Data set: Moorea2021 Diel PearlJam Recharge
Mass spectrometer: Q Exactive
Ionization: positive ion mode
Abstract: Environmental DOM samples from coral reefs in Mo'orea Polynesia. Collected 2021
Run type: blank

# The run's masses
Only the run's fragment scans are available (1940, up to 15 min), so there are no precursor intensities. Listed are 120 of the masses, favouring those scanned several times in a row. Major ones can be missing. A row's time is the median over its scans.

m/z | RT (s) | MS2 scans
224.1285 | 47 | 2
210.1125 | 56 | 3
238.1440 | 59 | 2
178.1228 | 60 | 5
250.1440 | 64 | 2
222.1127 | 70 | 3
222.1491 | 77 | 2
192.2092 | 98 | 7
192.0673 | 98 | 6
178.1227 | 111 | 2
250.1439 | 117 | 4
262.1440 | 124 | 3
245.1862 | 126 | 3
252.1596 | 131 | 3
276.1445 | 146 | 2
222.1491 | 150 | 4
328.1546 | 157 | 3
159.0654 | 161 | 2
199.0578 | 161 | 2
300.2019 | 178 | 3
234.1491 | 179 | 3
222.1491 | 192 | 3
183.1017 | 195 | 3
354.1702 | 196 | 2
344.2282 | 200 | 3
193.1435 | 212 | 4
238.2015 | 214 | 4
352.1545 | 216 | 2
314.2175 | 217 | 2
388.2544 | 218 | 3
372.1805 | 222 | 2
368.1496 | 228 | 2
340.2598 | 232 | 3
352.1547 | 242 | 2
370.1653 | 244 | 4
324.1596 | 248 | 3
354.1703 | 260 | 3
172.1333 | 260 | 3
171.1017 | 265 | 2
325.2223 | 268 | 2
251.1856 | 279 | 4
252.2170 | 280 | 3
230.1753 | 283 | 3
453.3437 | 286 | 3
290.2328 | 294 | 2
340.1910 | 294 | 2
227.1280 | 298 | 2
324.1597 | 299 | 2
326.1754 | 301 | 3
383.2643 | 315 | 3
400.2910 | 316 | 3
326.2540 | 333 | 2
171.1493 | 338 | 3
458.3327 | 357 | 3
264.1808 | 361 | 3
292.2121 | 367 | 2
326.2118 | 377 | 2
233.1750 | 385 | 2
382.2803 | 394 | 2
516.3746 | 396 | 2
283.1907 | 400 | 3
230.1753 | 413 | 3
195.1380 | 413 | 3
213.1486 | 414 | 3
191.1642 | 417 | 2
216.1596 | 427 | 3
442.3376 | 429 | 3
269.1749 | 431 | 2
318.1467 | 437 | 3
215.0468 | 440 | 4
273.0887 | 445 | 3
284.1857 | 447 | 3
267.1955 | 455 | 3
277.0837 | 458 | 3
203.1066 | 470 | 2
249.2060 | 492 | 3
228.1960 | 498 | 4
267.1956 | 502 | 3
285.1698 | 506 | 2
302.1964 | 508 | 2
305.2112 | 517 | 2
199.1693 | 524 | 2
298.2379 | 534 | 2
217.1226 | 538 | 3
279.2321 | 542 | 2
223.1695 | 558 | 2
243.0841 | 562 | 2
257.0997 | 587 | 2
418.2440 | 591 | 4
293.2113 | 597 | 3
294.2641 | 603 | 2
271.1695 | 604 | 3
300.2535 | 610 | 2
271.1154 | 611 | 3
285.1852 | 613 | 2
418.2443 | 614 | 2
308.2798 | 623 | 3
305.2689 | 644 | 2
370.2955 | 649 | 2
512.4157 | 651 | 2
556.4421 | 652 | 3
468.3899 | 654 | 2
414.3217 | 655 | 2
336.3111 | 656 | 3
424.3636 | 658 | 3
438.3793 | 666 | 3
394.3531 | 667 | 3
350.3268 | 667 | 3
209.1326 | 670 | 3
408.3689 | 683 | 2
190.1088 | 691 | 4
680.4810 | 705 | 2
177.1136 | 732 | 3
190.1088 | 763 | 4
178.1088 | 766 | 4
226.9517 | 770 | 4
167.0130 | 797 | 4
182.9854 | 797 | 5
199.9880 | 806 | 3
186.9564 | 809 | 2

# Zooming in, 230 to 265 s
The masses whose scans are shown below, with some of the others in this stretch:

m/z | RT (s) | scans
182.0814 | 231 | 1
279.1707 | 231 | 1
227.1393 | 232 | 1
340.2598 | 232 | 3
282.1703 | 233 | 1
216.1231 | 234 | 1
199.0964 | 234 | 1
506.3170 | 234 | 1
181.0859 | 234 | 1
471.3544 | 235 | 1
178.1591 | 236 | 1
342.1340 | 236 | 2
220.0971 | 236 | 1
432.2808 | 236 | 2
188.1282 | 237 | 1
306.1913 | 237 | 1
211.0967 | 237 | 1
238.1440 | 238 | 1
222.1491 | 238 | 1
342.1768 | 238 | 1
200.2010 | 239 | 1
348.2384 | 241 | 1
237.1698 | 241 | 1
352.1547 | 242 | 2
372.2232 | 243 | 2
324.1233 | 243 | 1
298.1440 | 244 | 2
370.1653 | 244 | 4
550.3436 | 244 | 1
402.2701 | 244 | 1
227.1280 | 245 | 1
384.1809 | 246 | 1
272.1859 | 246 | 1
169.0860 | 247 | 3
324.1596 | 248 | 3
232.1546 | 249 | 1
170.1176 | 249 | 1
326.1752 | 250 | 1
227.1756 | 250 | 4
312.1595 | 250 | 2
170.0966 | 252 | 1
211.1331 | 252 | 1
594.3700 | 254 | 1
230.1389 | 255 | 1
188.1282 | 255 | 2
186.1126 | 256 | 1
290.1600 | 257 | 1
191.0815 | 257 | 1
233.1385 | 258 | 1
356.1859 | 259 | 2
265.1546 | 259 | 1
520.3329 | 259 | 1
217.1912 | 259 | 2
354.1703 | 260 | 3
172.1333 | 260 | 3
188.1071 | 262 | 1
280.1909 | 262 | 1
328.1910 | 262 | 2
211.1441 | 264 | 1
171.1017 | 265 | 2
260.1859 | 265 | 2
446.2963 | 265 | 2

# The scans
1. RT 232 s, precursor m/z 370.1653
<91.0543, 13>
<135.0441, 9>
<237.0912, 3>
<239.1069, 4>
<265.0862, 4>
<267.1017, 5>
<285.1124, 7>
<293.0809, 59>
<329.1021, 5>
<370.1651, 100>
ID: Ion formula C21H24NO5+; adduct and structure open.
Annotated peaks:
- m/z 91.0543 C7H7+
- m/z 135.0441 C8H7O2+
- m/z 237.0912 C16H13O2+
- m/z 239.1069 C16H15O2+
- m/z 265.0862 C17H13O3+
- m/z 267.1017 C17H15O3+
- m/z 285.1124 C17H17O4+ (C4H7NO lost)
- m/z 293.0809 C18H13O4+
- m/z 370.1651 C21H24NO5+ (precursor)

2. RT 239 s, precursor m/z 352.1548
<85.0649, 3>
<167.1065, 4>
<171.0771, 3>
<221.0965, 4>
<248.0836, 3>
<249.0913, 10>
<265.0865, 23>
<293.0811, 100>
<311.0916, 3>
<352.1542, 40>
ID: Ion formula C21H22NO4+; adduct and structure open.
Annotated peaks:
- m/z 167.1065 C10H15O2+
- m/z 221.0965 C16H13O+
- m/z 249.0913 C17H13O2+
- m/z 265.0865 C17H13O3+ (C4H9NO lost)
- m/z 293.0811 C18H13O4+ (C3H9N lost)
- m/z 352.1542 C21H22NO4+ (precursor)

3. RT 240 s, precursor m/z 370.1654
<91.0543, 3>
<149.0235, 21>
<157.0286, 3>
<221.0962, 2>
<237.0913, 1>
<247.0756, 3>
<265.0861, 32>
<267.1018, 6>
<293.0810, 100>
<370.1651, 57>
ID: Ion formula C21H24NO5+; adduct and structure open.
Annotated peaks:
- m/z 149.0235 C8H5O3+
- m/z 265.0861 C17H13O3+
- m/z 267.1018 C17H15O3+
- m/z 293.0810 C18H13O4+
- m/z 370.1651 C21H24NO5+ (precursor)

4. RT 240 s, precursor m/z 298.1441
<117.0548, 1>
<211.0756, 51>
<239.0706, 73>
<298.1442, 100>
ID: Ion formula C18H20NO3+; adduct and structure open.
Annotated peaks:
- m/z 211.0756 C14H11O2+ (C4H9NO lost)
- m/z 239.0706 C15H11O3+ (C3H9N lost)
- m/z 298.1442 C18H20NO3+ (precursor)

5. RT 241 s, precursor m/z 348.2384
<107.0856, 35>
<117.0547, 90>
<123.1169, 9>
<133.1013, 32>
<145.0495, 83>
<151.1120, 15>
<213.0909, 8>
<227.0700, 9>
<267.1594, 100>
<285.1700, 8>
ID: Likely formula C17H30O6 ([M+NH4]+, ion C17H34NO6+).
Annotated peaks:
- m/z 107.0856 C8H11+
- m/z 117.0547 C5H9O3+
- m/z 123.1169 C9H15+
- m/z 133.1013 C10H13+
- m/z 145.0495 C6H9O4+
- m/z 151.1120 C10H15O+
- m/z 267.1594 C15H23O4+
- m/z 285.1700 C15H25O5+

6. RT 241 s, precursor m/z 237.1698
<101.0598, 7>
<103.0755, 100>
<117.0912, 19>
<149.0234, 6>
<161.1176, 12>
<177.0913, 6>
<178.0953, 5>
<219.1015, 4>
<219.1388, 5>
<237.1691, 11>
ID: Likely formula C11H24O5 ([M+H]+, ion C11H25O5+). Likely class: Organooxygen compounds.
Ranked candidates for C11H24O5 [M+H]+:
- CC(O)COC(C)COC(C)COCCO (29%)
- CC(CO)OCC(C)OCC(C)OCCO (in silico) (6%)
- none of these (65%)
Annotated peaks:
- m/z 101.0598 C5H9O2+
- m/z 103.0755 C5H11O2+
- m/z 117.0912 C6H13O2+
- m/z 161.1176 C8H17O3+ (C3H8O2 lost)
- m/z 237.1691 C11H25O5+ (precursor)

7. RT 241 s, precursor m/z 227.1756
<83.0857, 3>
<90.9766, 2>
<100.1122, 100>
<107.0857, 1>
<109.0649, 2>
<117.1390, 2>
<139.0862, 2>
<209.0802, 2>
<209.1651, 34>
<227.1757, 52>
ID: Ion formula C12H23N2O2+; adduct and structure open.
Annotated peaks:
- m/z 100.1122 C6H14N+
- m/z 209.1651 C12H21N2O+ (H2O lost)
- m/z 227.1757 C12H23N2O2+ (precursor)

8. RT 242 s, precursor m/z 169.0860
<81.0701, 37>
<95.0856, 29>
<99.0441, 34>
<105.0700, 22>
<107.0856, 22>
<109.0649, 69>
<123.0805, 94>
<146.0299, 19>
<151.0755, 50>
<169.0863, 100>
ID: Ion formula C9H13O3+; adduct and structure open.
Annotated peaks:
- m/z 81.0701 C6H9+ (C3H4O3 lost)
- m/z 95.0856 C7H11+ (C2H2O3 lost)
- m/z 99.0441 C5H7O2+ (C4H6O lost)
- m/z 105.0700 C8H9+ (CH2O2 + H2O lost)
- m/z 107.0856 C8H11+ (CH2O3 lost)
- m/z 109.0649 C7H9O+ (C2H4O2 lost)
- m/z 123.0805 C8H11O+ (CH2O2 lost)
- m/z 151.0755 C9H11O2+ (H2O lost)
- m/z 169.0863 C9H13O3+ (precursor)

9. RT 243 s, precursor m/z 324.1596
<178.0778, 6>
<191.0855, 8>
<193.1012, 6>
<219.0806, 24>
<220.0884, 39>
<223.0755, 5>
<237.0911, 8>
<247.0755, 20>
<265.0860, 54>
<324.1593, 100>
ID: Ion formula C20H22NO3+; adduct and structure open.
Annotated peaks:
- m/z 178.0778 C14H10+•
- m/z 191.0855 C15H11+
- m/z 193.1012 C15H13+
- m/z 219.0806 C16H11O+
- m/z 220.0884 C16H12O+•
- m/z 223.0755 C15H11O2+
- m/z 237.0911 C16H13O2+ (C4H9NO lost)
- m/z 247.0755 C17H11O2+
- m/z 265.0860 C17H13O3+ (C3H9N lost)
- m/z 324.1593 C20H22NO3+ (precursor)

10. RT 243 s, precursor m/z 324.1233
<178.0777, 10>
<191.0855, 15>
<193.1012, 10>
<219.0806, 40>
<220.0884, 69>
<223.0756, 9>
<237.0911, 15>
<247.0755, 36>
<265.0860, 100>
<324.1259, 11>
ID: Ion formula C19H18NO4+; adduct and structure open.
Annotated peaks:
- m/z 191.0855 C15H11+
- m/z 193.1012 C15H13+
- m/z 219.0806 C16H11O+
- m/z 220.0884 C16H12O+•
- m/z 223.0756 C15H11O2+
- m/z 237.0911 C16H13O2+ (C3H5NO2 lost)
- m/z 247.0755 C17H11O2+ (C2H7NO2 lost)
- m/z 265.0860 C17H13O3+ (C2H5NO lost)
- m/z 324.1259 C19H18NO4+ (precursor)

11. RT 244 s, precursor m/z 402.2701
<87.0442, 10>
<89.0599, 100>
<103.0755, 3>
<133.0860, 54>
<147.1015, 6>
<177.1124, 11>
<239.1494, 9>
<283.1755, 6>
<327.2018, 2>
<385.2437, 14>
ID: Likely formula C17H36O9 ([M+NH4]+, ion C17H40NO9+). Likely class: Organooxygen compounds.
Ranked candidates for C17H36O9 [M+NH4]+:
- COCCOCCOCCOCCOCCOCCOCCOCCO (23%)
- OCCOCCOCCOCCCOCCOCCOCCOCCO (in silico) (6%)
- OCCOCCOCCCOCCOCCOCCOCCOCCO (in silico) (3%)
- none of these (68%)
Annotated peaks:
- m/z 87.0442 C4H7O2+
- m/z 89.0599 C4H9O2+
- m/z 133.0860 C6H13O3+
- m/z 147.1015 C7H15O3+
- m/z 177.1124 C8H17O4+
- m/z 239.1494 C10H23O6+
- m/z 283.1755 C12H27O7+
- m/z 385.2437 C17H37O9+ (NH3 lost)

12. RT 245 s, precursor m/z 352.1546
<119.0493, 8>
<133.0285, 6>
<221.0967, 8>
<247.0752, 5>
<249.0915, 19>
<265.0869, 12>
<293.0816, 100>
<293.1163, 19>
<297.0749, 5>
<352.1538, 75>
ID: Ion formula C21H22NO4+; adduct and structure open.
Annotated peaks:
- m/z 119.0493 C8H7O+
- m/z 133.0285 C8H5O2+
- m/z 221.0967 C16H13O+
- m/z 247.0752 C17H11O2+
- m/z 249.0915 C17H13O2+
- m/z 265.0869 C17H13O3+ (C4H9NO lost)
- m/z 293.0816 C18H13O4+ (C3H9N lost)
- m/z 352.1538 C21H22NO4+ (precursor)

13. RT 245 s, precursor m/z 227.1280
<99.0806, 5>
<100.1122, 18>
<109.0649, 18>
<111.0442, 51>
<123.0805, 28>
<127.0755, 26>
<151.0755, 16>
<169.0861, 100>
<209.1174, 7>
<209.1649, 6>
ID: Likely formula C12H18O4 ([M+H]+, ion C12H19O4+).
Annotated peaks:
- m/z 99.0806 C6H11O+
- m/z 109.0649 C7H9O+
- m/z 111.0442 C6H7O2+
- m/z 123.0805 C8H11O+
- m/z 127.0755 C7H11O2+
- m/z 151.0755 C9H11O2+ (C3H8O2 lost)
- m/z 169.0861 C9H13O3+ (C3H6O lost)
- m/z 209.1174 C12H17O3+ (H2O lost)

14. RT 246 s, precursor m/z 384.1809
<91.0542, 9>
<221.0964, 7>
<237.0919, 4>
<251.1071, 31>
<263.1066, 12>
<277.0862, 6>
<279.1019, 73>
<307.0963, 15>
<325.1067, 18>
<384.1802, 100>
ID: Ion formula C22H26NO5+; adduct and structure open.
Annotated peaks:
- m/z 91.0542 C7H7+
- m/z 221.0964 C16H13O+
- m/z 237.0919 C16H13O2+
- m/z 251.1071 C17H15O2+
- m/z 263.1066 C18H15O2+
- m/z 279.1019 C18H15O3+
- m/z 307.0963 C19H15O4+
- m/z 325.1067 C19H17O5+ (C3H9N lost)
- m/z 384.1802 C22H26NO5+ (precursor)

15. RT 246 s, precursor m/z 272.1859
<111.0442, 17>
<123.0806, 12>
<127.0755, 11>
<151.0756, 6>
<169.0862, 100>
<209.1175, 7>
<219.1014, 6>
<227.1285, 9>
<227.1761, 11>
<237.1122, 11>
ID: Ion formula C14H26NO4+; adduct and structure open.
Annotated peaks:
- m/z 111.0442 C6H7O2+
- m/z 123.0806 C8H11O+
- m/z 127.0755 C7H11O2+
- m/z 169.0862 C9H13O3+
- m/z 209.1175 C12H17O3+
- m/z 227.1285 C12H19O4+ (C2H7N lost)

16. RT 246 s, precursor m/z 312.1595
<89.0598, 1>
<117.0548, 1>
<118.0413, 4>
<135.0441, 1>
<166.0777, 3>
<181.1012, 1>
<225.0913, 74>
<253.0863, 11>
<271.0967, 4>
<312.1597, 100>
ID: Ion formula C19H22NO3+; adduct and structure open.
Annotated peaks:
- m/z 225.0913 C15H13O2+ (C4H9NO lost)
- m/z 253.0863 C16H13O3+ (C3H9N lost)
- m/z 312.1597 C19H22NO3+ (precursor)

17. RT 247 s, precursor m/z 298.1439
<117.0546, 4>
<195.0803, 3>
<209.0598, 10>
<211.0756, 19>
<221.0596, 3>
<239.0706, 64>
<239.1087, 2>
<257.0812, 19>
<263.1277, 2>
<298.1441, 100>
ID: Ion formula C18H20NO3+; adduct and structure open.
Annotated peaks:
- m/z 117.0546 C5H9O3+
- m/z 195.0803 C14H11O+
- m/z 209.0598 C14H9O2+ (C4H11NO lost)
- m/z 211.0756 C14H11O2+ (C4H9NO lost)
- m/z 221.0596 C15H9O2+
- m/z 239.0706 C15H11O3+ (C3H9N lost)
- m/z 298.1441 C18H20NO3+ (precursor)

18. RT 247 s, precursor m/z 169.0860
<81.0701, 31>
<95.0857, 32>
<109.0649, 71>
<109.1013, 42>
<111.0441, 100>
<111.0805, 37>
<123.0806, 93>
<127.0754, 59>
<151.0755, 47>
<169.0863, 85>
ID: Ion formula C9H13O3+; adduct and structure open.
Annotated peaks:
- m/z 81.0701 C6H9+ (C3H4O3 lost)
- m/z 95.0857 C7H11+ (C2H2O3 lost)
- m/z 109.0649 C7H9O+ (C2H4O2 lost)
- m/z 111.0441 C6H7O2+ (C3H6O lost)
- m/z 111.0805 C7H11O+ (C2H2O2 lost)
- m/z 123.0806 C8H11O+ (CH2O2 lost)
- m/z 127.0754 C7H11O2+ (C2H2O lost)
- m/z 151.0755 C9H11O2+ (H2O lost)
- m/z 169.0863 C9H13O3+ (precursor)

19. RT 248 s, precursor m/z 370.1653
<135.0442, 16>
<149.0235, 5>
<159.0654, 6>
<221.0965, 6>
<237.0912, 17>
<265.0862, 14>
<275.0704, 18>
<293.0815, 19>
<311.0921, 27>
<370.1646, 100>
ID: Ion formula C21H24NO5+; adduct and structure open.
Annotated peaks:
- m/z 135.0442 C8H7O2+
- m/z 149.0235 C8H5O3+
- m/z 159.0654 C7H11O4+
- m/z 221.0965 C16H13O+
- m/z 237.0912 C16H13O2+
- m/z 265.0862 C17H13O3+
- m/z 275.0704 C18H11O3+
- m/z 293.0815 C18H13O4+
- m/z 311.0921 C18H15O5+ (C3H9N lost)
- m/z 370.1646 C21H24NO5+ (precursor)

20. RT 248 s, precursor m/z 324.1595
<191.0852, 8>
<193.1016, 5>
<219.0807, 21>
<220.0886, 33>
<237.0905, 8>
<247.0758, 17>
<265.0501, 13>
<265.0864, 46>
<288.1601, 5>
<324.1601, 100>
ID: Ion formula C20H22NO3+; adduct and structure open.
Annotated peaks:
- m/z 191.0852 C15H11+
- m/z 193.1016 C15H13+
- m/z 219.0807 C16H11O+
- m/z 220.0886 C16H12O+•
- m/z 237.0905 C16H13O2+ (C4H9NO lost)
- m/z 247.0758 C17H11O2+
- m/z 265.0864 C17H13O3+ (C3H9N lost)
- m/z 324.1601 C20H22NO3+ (precursor)

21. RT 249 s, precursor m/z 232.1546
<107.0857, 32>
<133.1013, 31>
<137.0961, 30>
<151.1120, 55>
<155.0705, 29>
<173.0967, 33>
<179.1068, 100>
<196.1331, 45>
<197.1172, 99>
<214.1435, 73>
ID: Ion formula C11H22NO4+; adduct and structure open.
Annotated peaks:
- m/z 107.0857 C8H11+
- m/z 133.1013 C10H13+
- m/z 137.0961 C9H13O+
- m/z 151.1120 C10H15O+
- m/z 155.0705 C8H11O3+
- m/z 179.1068 C11H15O2+ (2 H2O + NH3 lost)
- m/z 196.1331 C11H18NO2+ (2 H2O lost)
- m/z 197.1172 C11H17O3+ (H2O + NH3 lost)
- m/z 214.1435 C11H20NO3+ (H2O lost)

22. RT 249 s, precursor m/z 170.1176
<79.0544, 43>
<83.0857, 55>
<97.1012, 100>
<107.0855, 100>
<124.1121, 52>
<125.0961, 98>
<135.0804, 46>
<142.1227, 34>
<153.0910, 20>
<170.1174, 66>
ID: Ion formula C9H16NO2+; adduct and structure open.
Annotated peaks:
- m/z 79.0544 C6H7+ (C3H9NO2 lost)
- m/z 83.0857 C6H11+ (C3H5NO2 lost)
- m/z 97.1012 C7H13+ (C2H3NO2 lost)
- m/z 107.0855 C8H11+ (CH5NO2 lost)
- m/z 124.1121 C8H14N+ (CH2O2 lost)
- m/z 125.0961 C8H13O+ (CH3NO lost)
- m/z 135.0804 C9H11O+ (H2O + NH3 lost)
- m/z 142.1227 C8H16NO+ (CO lost)
- m/z 153.0910 C9H13O2+ (NH3 lost)
- m/z 170.1174 C9H16NO2+ (precursor)

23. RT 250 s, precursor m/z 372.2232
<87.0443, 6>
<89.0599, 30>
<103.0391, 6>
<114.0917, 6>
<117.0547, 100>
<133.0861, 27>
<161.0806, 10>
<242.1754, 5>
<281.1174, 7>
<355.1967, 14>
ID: Ion formula C15H34NO9+; adduct and structure open. Likely class: Carboxylic acids and derivatives.
Annotated peaks:
- m/z 87.0443 C4H7O2+
- m/z 89.0599 C4H9O2+
- m/z 103.0391 C4H7O3+
- m/z 117.0547 C5H9O3+
- m/z 133.0861 C6H13O3+
- m/z 161.0806 C7H13O4+
- m/z 242.1754 C13H24NO3+
- m/z 355.1967 C15H31O9+ (NH3 lost)

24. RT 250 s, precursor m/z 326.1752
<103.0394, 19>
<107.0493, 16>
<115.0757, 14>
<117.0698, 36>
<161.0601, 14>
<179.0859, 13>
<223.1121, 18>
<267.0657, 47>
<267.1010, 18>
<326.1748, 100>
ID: Best ion formula, uncertain: C20H24NO3+.
Annotated peaks:
- m/z 103.0394 C4H7O3+
- m/z 107.0493 C7H7O+
- m/z 115.0757 C6H11O2+
- m/z 117.0698 C9H9+
- m/z 161.0601 C10H9O2+
- m/z 179.0859 C14H11+
- m/z 223.1121 C16H15O+
- m/z 267.1010 C17H15O3+ (C3H9N lost)
- m/z 326.1748 C20H24NO3+ (precursor)

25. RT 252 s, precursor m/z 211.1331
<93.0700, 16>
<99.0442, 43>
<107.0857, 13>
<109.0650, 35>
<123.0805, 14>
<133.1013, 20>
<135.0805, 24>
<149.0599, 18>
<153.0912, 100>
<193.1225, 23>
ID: Ion formula C12H19O3+; adduct and structure open.
Annotated peaks:
- m/z 93.0700 C7H9+
- m/z 99.0442 C5H7O2+
- m/z 107.0857 C8H11+
- m/z 109.0650 C7H9O+
- m/z 123.0805 C8H11O+ (C4H8O2 lost)
- m/z 133.1013 C10H13+ (C2H6O3 lost)
- m/z 135.0805 C9H11O+ (C3H8O2 lost)
- m/z 149.0599 C9H9O2+
- m/z 153.0912 C9H13O2+ (C3H6O lost)
- m/z 193.1225 C12H17O2+ (H2O lost)

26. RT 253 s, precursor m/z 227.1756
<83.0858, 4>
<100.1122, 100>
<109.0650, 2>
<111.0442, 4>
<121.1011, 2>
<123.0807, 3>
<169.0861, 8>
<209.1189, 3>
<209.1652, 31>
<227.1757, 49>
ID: Ion formula C12H23N2O2+; adduct and structure open.
Annotated peaks:
- m/z 100.1122 C6H14N+
- m/z 111.0442 C6H7O2+
- m/z 209.1652 C12H21N2O+ (H2O lost)
- m/z 227.1757 C12H23N2O2+ (precursor)

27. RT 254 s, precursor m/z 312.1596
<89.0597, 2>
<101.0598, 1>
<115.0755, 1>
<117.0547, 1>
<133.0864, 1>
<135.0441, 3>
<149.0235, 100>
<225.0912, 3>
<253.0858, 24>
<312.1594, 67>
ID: Ion formula C19H22NO3+; adduct and structure open.
Annotated peaks:
- m/z 149.0235 C8H5O3+
- m/z 253.0858 C16H13O3+ (C3H9N lost)
- m/z 312.1594 C19H22NO3+ (precursor)

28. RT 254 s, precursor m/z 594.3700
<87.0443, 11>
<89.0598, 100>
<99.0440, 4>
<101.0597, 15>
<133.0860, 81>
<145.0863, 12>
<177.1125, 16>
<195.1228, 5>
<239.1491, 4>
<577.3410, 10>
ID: Likely formula C25H52O14 ([M+NH4]+, ion C25H56NO14+). Likely class: Glycerolipids.
Ranked candidates for C25H52O14 [M+NH4]+:
- OCCOCCOCCOCCOCCOCCOCC(O)COCCOCCOCCOCCOCCO (in silico) (7%)
- OCCOCCOCCOCCOCCOCCOCCOCCOCCOCCOCCOCC(O)CO (in silico) (5%)
- COC(O)COCCOCCOCCOCCOCCOCCOCCOCCOCCOCCOCCO (4%)
- OCCOCCOCCOCCOCCOCCOCCOCC(O)COCCOCCOCCOCCO (in silico) (3%)
- none of these (81%)
Annotated peaks:
- m/z 87.0443 C4H7O2+
- m/z 89.0598 C4H9O2+
- m/z 101.0597 C5H9O2+
- m/z 133.0860 C6H13O3+
- m/z 145.0863 C7H13O3+
- m/z 177.1125 C8H17O4+
- m/z 195.1228 C8H19O5+

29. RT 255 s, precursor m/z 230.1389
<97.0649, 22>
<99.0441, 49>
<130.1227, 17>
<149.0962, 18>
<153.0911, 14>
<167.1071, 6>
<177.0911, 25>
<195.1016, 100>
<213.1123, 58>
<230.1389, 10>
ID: Ion formula C11H20NO4+; adduct and structure open. Likely class: Lactones.
Annotated peaks:
- m/z 97.0649 C6H9O+
- m/z 99.0441 C5H7O2+
- m/z 149.0962 C10H13O+
- m/z 153.0911 C9H13O2+ (C2H7NO2 lost)
- m/z 167.1071 C10H15O2+ (CH5NO2 lost)
- m/z 177.0911 C11H13O2+ (2 H2O + NH3 lost)
- m/z 195.1016 C11H15O3+ (H2O + NH3 lost)
- m/z 213.1123 C11H17O4+ (NH3 lost)
- m/z 230.1389 C11H20NO4+ (precursor)

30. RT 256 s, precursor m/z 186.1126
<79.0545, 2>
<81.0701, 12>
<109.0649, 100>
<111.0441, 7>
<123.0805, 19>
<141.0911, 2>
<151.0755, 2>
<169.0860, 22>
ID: Ion formula C9H16NO3+; adduct and structure open.
Annotated peaks:
- m/z 81.0701 C6H9+
- m/z 109.0649 C7H9O+ (C2H7NO2 lost)
- m/z 111.0441 C6H7O2+ (C3H9NO lost)
- m/z 123.0805 C8H11O+ (CH5NO2 lost)
- m/z 169.0860 C9H13O3+ (NH3 lost)

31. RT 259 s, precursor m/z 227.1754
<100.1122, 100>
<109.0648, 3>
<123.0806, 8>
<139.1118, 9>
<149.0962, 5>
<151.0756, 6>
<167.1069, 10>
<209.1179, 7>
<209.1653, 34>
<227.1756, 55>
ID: Ion formula C12H23N2O2+; adduct and structure open.
Annotated peaks:
- m/z 100.1122 C6H14N+
- m/z 123.0806 C8H11O+
- m/z 139.1118 C9H15O+ (C3H8N2O lost)
- m/z 149.0962 C10H13O+
- m/z 167.1069 C10H15O2+ (C2H8N2 lost)
- m/z 209.1653 C12H21N2O+ (H2O lost)
- m/z 227.1756 C12H23N2O2+ (precursor)

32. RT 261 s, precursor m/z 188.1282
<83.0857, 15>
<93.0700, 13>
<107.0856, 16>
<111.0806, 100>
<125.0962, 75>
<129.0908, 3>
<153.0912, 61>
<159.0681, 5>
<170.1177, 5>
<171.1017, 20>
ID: Ion formula C9H18NO3+; adduct and structure open. Likely class: Lactones.
Annotated peaks:
- m/z 83.0857 C6H11+
- m/z 93.0700 C7H9+
- m/z 107.0856 C8H11+
- m/z 111.0806 C7H11O+ (C2H7NO2 lost)
- m/z 125.0962 C8H13O+ (CH5NO2 lost)
- m/z 153.0912 C9H13O2+ (H2O + NH3 lost)
- m/z 170.1177 C9H16NO2+ (H2O lost)
- m/z 171.1017 C9H15O3+ (NH3 lost)

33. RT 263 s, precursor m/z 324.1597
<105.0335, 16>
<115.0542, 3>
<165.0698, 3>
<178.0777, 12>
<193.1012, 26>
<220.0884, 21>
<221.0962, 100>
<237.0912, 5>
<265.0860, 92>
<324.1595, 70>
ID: Ion formula C20H22NO3+; adduct and structure open.
Annotated peaks:
- m/z 105.0335 C7H5O+
- m/z 178.0777 C14H10+•
- m/z 193.1012 C15H13+
- m/z 220.0884 C16H12O+•
- m/z 221.0962 C16H13O+
- m/z 237.0912 C16H13O2+ (C4H9NO lost)
- m/z 265.0860 C17H13O3+ (C3H9N lost)
- m/z 324.1595 C20H22NO3+ (precursor)

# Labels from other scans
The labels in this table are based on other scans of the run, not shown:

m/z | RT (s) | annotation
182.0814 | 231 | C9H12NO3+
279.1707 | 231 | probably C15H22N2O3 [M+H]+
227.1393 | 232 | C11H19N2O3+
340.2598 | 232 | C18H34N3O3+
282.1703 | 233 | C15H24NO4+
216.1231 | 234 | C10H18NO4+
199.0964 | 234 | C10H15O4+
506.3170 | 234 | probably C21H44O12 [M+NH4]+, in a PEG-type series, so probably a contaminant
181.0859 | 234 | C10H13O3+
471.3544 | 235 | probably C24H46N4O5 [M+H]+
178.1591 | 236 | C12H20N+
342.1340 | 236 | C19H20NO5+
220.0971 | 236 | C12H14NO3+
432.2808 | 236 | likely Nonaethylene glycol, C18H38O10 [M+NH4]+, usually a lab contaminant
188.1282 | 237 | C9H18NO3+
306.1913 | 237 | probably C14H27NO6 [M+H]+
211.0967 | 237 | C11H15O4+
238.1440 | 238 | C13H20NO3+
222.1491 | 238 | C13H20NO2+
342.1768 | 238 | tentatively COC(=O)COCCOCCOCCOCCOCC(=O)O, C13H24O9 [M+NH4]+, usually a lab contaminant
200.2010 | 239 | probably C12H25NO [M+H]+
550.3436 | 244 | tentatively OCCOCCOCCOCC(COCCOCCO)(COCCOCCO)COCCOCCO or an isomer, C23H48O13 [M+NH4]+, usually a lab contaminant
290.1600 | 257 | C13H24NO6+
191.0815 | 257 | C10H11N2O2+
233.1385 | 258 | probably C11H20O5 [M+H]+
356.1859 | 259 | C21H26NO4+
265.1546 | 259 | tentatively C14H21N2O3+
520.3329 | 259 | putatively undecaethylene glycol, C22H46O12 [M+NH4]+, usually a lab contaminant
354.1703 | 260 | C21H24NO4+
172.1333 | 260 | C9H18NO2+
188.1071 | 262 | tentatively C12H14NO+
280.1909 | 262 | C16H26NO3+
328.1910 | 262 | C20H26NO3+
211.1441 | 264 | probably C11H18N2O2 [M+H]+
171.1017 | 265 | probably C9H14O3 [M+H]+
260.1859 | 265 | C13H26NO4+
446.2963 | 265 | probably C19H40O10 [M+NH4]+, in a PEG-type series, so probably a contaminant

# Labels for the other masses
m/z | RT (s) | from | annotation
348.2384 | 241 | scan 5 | probably C17H30O6 [M+NH4]+
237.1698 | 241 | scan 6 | probably C11H24O5 [M+H]+
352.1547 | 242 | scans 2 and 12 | C21H22NO4+
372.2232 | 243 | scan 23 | C15H34NO9+
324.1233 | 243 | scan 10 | C19H18NO4+
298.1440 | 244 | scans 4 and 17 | C18H20NO3+
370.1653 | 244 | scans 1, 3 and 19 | C21H24NO5+
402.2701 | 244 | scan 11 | probably C17H36O9 [M+NH4]+, in a PEG-type series, so probably a contaminant
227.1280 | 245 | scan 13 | probably C12H18O4 [M+H]+
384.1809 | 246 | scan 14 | C22H26NO5+
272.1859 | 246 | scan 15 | C14H26NO4+
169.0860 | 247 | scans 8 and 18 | C9H13O3+
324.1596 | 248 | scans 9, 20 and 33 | C20H22NO3+
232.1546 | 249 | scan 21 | C11H22NO4+
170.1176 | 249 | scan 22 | C9H16NO2+
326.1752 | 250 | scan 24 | tentatively C20H24NO3+
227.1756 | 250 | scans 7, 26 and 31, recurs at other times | C12H23N2O2+ (perhaps background, or a peak's tail)
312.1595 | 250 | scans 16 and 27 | C19H22NO3+
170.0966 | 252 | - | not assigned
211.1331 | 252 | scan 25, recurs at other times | C12H19O3+ (perhaps background, or a peak's tail)
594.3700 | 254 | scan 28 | probably C25H52O14 [M+NH4]+, in a PEG-type series, so probably a contaminant
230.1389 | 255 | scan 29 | C11H20NO4+
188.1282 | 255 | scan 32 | C9H18NO3+
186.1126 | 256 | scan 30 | C9H16NO3+
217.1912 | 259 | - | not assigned